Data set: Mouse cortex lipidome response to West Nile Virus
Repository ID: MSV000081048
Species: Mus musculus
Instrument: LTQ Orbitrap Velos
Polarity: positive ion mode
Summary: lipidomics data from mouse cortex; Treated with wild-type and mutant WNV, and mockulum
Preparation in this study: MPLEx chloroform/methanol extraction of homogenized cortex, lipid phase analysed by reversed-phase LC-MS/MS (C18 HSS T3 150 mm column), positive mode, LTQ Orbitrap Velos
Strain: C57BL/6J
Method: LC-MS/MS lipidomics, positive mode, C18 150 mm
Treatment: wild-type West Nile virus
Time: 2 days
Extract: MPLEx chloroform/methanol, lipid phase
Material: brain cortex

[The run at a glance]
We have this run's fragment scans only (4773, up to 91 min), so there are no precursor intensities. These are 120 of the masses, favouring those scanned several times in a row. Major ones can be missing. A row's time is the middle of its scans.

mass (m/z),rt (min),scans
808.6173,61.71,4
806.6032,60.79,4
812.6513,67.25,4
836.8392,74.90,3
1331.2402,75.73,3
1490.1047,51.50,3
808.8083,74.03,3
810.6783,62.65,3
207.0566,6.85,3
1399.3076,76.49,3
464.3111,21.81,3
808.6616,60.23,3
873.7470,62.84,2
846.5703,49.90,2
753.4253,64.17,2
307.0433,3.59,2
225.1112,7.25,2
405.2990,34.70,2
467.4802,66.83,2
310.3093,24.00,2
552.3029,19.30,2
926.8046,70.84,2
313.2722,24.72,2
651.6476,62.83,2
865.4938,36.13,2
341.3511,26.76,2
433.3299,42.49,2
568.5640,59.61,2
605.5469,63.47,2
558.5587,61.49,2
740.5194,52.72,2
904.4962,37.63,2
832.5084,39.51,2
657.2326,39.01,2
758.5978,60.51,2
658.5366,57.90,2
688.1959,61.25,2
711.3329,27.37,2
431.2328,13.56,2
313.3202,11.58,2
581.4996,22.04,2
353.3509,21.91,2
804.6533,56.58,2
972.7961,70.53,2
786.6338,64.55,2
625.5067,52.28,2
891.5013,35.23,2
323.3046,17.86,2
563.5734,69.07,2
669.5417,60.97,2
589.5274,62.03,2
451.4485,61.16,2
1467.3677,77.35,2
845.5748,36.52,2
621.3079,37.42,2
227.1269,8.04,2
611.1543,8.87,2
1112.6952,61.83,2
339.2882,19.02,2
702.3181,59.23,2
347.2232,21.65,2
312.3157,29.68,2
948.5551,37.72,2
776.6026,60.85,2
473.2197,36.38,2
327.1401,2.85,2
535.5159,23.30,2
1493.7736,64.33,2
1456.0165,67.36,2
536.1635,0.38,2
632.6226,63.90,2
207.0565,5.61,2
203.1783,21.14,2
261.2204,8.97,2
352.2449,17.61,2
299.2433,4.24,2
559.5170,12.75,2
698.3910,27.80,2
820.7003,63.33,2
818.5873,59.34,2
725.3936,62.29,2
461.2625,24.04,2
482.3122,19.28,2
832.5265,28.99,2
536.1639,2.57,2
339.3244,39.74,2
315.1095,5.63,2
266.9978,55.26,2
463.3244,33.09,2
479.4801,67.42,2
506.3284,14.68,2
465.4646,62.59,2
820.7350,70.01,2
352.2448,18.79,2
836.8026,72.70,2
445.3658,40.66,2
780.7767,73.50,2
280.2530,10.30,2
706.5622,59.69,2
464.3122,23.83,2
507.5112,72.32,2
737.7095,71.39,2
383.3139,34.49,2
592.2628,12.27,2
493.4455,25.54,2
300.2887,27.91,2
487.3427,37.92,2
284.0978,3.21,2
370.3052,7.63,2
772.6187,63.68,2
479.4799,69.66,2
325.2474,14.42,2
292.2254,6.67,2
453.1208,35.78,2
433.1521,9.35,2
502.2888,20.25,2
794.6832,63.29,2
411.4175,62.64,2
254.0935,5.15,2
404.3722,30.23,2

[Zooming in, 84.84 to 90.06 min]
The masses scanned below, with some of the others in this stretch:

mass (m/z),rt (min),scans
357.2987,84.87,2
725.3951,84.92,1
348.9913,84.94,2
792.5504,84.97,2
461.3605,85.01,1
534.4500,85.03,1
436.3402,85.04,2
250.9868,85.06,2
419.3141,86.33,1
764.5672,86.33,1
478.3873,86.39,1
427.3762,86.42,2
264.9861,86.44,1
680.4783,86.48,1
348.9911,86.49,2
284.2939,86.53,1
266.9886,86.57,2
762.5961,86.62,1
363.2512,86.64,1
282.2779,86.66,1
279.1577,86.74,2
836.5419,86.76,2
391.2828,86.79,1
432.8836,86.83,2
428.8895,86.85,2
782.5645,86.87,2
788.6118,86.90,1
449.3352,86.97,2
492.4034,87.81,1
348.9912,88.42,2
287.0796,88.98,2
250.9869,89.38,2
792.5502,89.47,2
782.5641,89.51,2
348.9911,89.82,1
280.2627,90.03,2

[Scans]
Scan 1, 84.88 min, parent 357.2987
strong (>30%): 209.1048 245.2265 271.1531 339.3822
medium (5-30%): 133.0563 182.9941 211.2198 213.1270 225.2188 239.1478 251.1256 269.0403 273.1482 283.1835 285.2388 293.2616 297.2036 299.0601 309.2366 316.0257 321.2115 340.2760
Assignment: The ion is C21H41O4+. This scan alone may not settle the call. Much of the strong signal is not assigned to this ion.

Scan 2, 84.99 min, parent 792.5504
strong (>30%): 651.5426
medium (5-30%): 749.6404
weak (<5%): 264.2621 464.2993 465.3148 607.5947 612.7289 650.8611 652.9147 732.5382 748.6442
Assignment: Ion formula probably C45H79NO8P+.

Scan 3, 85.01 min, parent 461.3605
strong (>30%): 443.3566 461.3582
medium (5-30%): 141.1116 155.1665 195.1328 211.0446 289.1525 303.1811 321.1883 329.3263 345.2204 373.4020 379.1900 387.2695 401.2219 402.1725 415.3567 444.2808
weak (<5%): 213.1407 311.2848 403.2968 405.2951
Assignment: Losses from the precursor: CH2O2 to 415.3567.

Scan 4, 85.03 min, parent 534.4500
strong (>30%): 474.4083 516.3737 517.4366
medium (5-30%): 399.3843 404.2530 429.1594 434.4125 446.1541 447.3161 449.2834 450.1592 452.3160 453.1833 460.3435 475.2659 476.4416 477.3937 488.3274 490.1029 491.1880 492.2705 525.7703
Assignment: Ion formula probably C33H60NO4+. This scan alone may not settle the call.

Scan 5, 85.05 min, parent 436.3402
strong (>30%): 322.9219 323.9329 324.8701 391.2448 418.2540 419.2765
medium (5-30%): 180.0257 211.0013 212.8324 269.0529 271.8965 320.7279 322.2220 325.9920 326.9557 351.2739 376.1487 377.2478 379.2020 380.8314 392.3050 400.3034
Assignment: Ion formula probably C26H46NO4+. Much of the strong signal is not assigned to this ion.

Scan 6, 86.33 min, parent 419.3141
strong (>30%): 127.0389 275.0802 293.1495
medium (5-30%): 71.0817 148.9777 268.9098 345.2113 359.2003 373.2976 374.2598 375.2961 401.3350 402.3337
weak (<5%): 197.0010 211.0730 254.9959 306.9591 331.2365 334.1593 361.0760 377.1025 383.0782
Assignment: Ion formula probably C26H43O4+. This scan alone may not settle the call. Much of the strong signal is not assigned to this ion.

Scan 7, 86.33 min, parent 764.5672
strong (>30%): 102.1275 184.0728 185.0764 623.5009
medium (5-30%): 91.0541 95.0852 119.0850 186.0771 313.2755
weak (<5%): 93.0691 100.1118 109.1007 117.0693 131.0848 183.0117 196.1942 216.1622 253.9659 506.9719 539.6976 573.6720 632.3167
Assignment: Low-mass fragments fit 119.0850 C9H11+, 102.1275 C6H16N+, 95.0852 C7H11+, 91.0541 C7H7+.

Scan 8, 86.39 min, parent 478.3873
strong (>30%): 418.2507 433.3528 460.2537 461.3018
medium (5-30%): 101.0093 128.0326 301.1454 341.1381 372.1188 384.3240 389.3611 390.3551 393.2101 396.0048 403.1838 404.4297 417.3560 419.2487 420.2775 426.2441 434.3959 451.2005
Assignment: Ion formula probably C29H52NO4+. This scan alone may not settle the call.

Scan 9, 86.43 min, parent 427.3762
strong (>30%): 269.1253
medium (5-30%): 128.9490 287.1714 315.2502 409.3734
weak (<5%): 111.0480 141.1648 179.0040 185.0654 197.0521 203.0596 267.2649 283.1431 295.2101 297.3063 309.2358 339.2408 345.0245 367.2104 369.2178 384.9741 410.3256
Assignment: The ion is C26H51O4+. This scan alone may not settle the call. Much of the strong signal is not assigned to this ion.

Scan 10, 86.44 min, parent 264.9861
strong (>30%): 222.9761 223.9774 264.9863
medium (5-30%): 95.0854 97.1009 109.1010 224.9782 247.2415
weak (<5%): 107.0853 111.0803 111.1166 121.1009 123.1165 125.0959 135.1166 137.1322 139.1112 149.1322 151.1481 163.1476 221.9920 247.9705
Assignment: Losses from the precursor: C2H2O to 222.9761.

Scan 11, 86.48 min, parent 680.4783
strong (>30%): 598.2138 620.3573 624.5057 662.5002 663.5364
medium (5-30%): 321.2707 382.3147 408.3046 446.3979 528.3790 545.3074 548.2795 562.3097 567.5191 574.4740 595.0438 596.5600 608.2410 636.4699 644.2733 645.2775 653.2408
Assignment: Ion formula probably C42H67NO4P+. This ion alone may not settle the call. Much of the strong signal is not assigned to this ion.

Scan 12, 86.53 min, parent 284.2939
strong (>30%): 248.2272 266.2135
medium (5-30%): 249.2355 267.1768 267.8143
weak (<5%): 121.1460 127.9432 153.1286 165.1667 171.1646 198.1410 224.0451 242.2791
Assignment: Ion formula probably C18H38NO+.

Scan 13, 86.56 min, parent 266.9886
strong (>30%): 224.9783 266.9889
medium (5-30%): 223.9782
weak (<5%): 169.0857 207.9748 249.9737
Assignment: Reads as inorganic or metal-containing ion. (p = 0.80)

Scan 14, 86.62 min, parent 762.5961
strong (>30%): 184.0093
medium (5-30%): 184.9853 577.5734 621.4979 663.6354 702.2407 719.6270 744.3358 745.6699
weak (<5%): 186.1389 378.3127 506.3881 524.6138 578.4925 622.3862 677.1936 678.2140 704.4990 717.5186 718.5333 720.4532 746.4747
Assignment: Ion formula probably C42H85NO8P+.

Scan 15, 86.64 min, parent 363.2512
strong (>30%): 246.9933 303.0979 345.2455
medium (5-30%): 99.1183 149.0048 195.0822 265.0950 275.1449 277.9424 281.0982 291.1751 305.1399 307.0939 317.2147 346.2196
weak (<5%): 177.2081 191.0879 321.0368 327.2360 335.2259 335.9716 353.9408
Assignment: Ion formula probably C22H35O4+. Much of the strong signal is not assigned to this ion.

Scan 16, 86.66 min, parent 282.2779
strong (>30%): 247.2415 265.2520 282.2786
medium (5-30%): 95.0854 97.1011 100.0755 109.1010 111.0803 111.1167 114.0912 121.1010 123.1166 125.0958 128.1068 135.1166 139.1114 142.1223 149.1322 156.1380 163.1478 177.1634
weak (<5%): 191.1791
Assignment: A weak lead: FA 18:1 amide, C18H35NO, [M+H]+. (p = 0.53).
Assigned peaks: 282.2786: C18H36NO+ (precursor) | 265.2520: C18H33O+ (NH3 lost) | 247.2415: C18H31+ (H2O + NH3 lost) | 156.1380: C9H18NO+ (C9H18 lost) | 149.1322: C11H17+ | 142.1223: C8H16NO+ (C10H20 lost) | 139.1114: C9H15O+ (C9H21N lost) | 135.1166: C10H15+ | 128.1068: C7H14NO+ (C11H22 lost) | 125.0958: C8H13O+ (C10H23N lost) | 123.1166: C9H15+ (C9H21NO lost) | 121.1010: C9H13+ | 114.0912: C6H12NO+ (C12H24 lost) | 111.1167: C8H15+ (C10H21NO lost) | 111.0803: C7H11O+ (C11H25N lost) | 109.1010: C8H13+ (C10H23NO lost) | 100.0755: C5H10NO+ (C13H26 lost) | 97.1011: C7H13+ (C11H23NO lost) | 95.0854: C7H11+ (C11H25NO lost)

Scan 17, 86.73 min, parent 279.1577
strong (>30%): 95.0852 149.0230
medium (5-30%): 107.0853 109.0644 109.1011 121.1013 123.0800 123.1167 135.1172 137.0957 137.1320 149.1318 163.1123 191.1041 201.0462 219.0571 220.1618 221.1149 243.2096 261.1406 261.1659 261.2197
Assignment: Ion C16H23O4+, likely [M+H]+ of C16H22O4; structure open. (p = 0.96). Likely class: Benzene and substituted derivatives.
Assigned peaks: 163.1123: C11H15O+ (C5H8O3 lost) | 149.1318: C11H17+ (C5H6O4 lost) | 149.0230: C8H5O3+ (C8H18O lost) | 137.1320: C10H17+ (C6H6O4 lost) | 137.0957: C9H13O+ (C7H10O3 lost) | 135.1172: C10H15+ (C6H8O4 lost) | 123.1167: C9H15+ (C7H8O4 lost) | 123.0800: C8H11O+ (C8H12O3 lost) | 121.1013: C9H13+ (C7H10O4 lost) | 109.1011: C8H13+ (C8H10O4 lost) | 109.0644: C7H9O+ (C9H14O3 lost) | 107.0853: C8H11+ (C8H12O4 lost) | 95.0852: C7H11+ (C9H12O4 lost)

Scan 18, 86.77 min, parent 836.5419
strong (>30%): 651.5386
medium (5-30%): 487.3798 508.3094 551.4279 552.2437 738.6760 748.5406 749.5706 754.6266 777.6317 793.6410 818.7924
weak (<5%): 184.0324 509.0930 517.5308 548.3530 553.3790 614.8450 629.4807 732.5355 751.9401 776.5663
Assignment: Ion formula probably C46H79NO10P+.

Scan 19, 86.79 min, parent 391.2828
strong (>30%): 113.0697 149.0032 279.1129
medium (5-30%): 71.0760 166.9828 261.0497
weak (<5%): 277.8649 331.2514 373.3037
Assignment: Ion formula probably C24H39O4+. This scan alone may not settle the call. Much of the strong signal is not assigned to this ion.

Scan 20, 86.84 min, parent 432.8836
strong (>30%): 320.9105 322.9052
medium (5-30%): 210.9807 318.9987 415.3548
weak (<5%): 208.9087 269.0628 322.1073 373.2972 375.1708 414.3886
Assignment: Reads as inorganic or metal-containing ion. (p = 0.80)

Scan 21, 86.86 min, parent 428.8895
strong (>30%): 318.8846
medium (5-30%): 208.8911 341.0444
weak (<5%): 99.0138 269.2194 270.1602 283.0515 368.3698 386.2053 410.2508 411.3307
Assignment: The ion is C9H16Cl6O4P+. This scan alone may not settle the call.

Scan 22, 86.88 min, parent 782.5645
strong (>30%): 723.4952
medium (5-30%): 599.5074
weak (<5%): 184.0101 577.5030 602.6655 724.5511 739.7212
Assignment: Ion formula probably C44H81NO8P+. This scan alone may not settle the call. (p = 0.65).
Assigned peaks: 723.4952: C41H72O8P+ (C3H9N lost) | 599.5074: C42H65NO+•

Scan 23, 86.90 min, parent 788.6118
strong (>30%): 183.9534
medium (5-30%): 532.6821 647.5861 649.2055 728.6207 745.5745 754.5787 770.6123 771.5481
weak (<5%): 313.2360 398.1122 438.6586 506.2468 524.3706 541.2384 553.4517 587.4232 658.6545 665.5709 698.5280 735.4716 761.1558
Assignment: Ion formula probably C44H87NO8P+.

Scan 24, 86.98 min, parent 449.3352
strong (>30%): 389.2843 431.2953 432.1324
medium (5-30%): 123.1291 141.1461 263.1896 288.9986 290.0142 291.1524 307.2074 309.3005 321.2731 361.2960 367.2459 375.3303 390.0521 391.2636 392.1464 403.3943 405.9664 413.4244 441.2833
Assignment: Ion formula probably C26H45N2O4+. This scan alone may not settle the call.

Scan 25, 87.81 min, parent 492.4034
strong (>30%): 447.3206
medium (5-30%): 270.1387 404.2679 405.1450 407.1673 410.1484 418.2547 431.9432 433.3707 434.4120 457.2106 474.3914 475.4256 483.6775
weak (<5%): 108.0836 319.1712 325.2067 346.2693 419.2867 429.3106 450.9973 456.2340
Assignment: Ion formula probably C30H54NO4+.

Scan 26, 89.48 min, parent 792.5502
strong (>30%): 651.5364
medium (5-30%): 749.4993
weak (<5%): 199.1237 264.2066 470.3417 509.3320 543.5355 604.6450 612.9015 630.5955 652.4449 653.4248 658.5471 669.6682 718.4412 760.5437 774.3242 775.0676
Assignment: Level 3: PE 40:6 | C45H78NO8P | [M+H]+. Sum composition; the individual chains are not resolved.
Assigned peaks: 651.5364: C43H71O4+ (C2H8NO4P lost)

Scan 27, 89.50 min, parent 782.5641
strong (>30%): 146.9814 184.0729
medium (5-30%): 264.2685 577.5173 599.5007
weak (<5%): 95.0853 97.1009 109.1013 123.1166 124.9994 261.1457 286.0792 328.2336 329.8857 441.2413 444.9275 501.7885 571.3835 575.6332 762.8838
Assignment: The ion is C42H82NNaO8P+. (p = 0.97).
Assigned peaks: 264.2685: C18H34N+ | 146.9814: C2H5NaO4P+ | 95.0853: C7H11+

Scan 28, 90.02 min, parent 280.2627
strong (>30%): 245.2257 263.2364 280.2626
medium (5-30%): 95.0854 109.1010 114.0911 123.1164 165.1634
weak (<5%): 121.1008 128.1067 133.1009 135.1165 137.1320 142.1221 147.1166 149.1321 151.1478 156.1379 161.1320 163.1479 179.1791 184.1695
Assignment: The ion is C18H34NO+. (p = 1.00).
Assigned peaks: 280.2626: C18H34NO+ (precursor) | 263.2364: C18H31O+ (NH3 lost) | 245.2257: C18H29+ (H2O + NH3 lost) | 184.1695: C11H22NO+ (C7H12 lost) | 179.1791: C13H23+ (C5H11NO lost) | 165.1634: C12H21+ (C6H13NO lost) | 163.1479: C12H19+ (C6H15NO lost) | 156.1379: C9H18NO+ (C9H16 lost) | 151.1478: C11H19+ (C7H15NO lost) | 149.1321: C11H17+ (C7H17NO lost) | 147.1166: C11H15+ | 142.1221: C8H16NO+ (C10H18 lost) | 137.1320: C10H17+ (C8H17NO lost) | 135.1165: C10H15+ (C8H19NO lost) | 133.1009: C10H13+ | 128.1067: C7H14NO+ (C11H20 lost) | 123.1164: C9H15+ (C9H19NO lost) | 121.1008: C9H13+ (C9H21NO lost) | 114.0911: C6H12NO+ (C12H22 lost) | 109.1010: C8H13+ (C10H21NO lost) | 95.0854: C7H11+ (C11H23NO lost)

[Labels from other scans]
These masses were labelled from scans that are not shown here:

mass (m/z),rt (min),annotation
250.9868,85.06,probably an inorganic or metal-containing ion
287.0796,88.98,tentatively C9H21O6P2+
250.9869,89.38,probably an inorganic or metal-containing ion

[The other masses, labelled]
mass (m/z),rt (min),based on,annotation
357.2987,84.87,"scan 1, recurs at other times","probably C21H41O4+ (the spectrum may be mixed) (perhaps background, or a peak's tail)"
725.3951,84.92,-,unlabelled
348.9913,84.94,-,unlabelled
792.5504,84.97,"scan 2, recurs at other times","tentatively C45H79NO8P+ (perhaps background, or a peak's tail)"
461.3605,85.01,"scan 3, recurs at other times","unlabelled (perhaps background, or a peak's tail)"
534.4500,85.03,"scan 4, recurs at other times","tentatively C33H60NO4+ (perhaps background, or a peak's tail)"
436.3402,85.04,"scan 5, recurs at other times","tentatively C26H46NO4+ (the spectrum may be mixed) (perhaps background, or a peak's tail)"
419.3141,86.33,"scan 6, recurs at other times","tentatively C26H43O4+ (the spectrum may be mixed) (perhaps background, or a peak's tail)"
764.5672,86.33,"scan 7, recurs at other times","unlabelled (perhaps background, or a peak's tail)"
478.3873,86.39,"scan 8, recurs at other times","tentatively C29H52NO4+ (perhaps background, or a peak's tail)"
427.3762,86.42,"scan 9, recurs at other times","probably C26H51O4+ (the spectrum may be mixed) (perhaps background, or a peak's tail)"
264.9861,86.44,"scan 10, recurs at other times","unlabelled (perhaps background, or a peak's tail)"
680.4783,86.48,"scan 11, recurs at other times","tentatively C42H67NO4P+ (the spectrum may be mixed) (perhaps background, or a peak's tail)"
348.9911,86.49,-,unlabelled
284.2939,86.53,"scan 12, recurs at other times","tentatively C18H38NO+ (perhaps background, or a peak's tail)"
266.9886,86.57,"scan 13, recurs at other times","probably an inorganic or metal-containing ion (perhaps background, or a peak's tail)"
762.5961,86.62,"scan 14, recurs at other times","tentatively C42H85NO8P+ (perhaps background, or a peak's tail)"
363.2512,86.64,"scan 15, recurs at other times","tentatively C22H35O4+ (the spectrum may be mixed) (perhaps background, or a peak's tail)"
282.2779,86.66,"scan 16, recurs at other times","tentatively FA 18:1 amide, C18H35NO [M+H]+, usually a lab contaminant (perhaps background, or a peak's tail)"
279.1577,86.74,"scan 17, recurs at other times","probably C16H22O4 [M+H]+ (perhaps background, or a peak's tail)"
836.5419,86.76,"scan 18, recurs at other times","tentatively C46H79NO10P+ (perhaps background, or a peak's tail)"
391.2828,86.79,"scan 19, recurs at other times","tentatively C24H39O4+ (the spectrum may be mixed) (perhaps background, or a peak's tail)"
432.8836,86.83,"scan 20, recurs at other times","probably an inorganic or metal-containing ion (perhaps background, or a peak's tail)"
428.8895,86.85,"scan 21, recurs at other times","probably C9H16Cl6O4P+ (perhaps background, or a peak's tail)"
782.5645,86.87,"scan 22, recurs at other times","tentatively C44H81NO8P+ (perhaps background, or a peak's tail)"
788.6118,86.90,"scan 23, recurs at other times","tentatively C44H87NO8P+ (perhaps background, or a peak's tail)"
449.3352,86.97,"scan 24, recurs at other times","tentatively C26H45N2O4+ (perhaps background, or a peak's tail)"
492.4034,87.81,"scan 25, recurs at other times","tentatively C30H54NO4+ (perhaps background, or a peak's tail)"
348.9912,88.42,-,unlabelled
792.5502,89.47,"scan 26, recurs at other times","PE 40:6, C45H78NO8P [M+H]+ (perhaps background, or a peak's tail)"
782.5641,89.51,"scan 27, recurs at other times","C42H82NNaO8P+ (perhaps background, or a peak's tail)"
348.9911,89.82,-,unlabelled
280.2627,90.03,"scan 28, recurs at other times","C18H34NO+ (perhaps background, or a peak's tail)"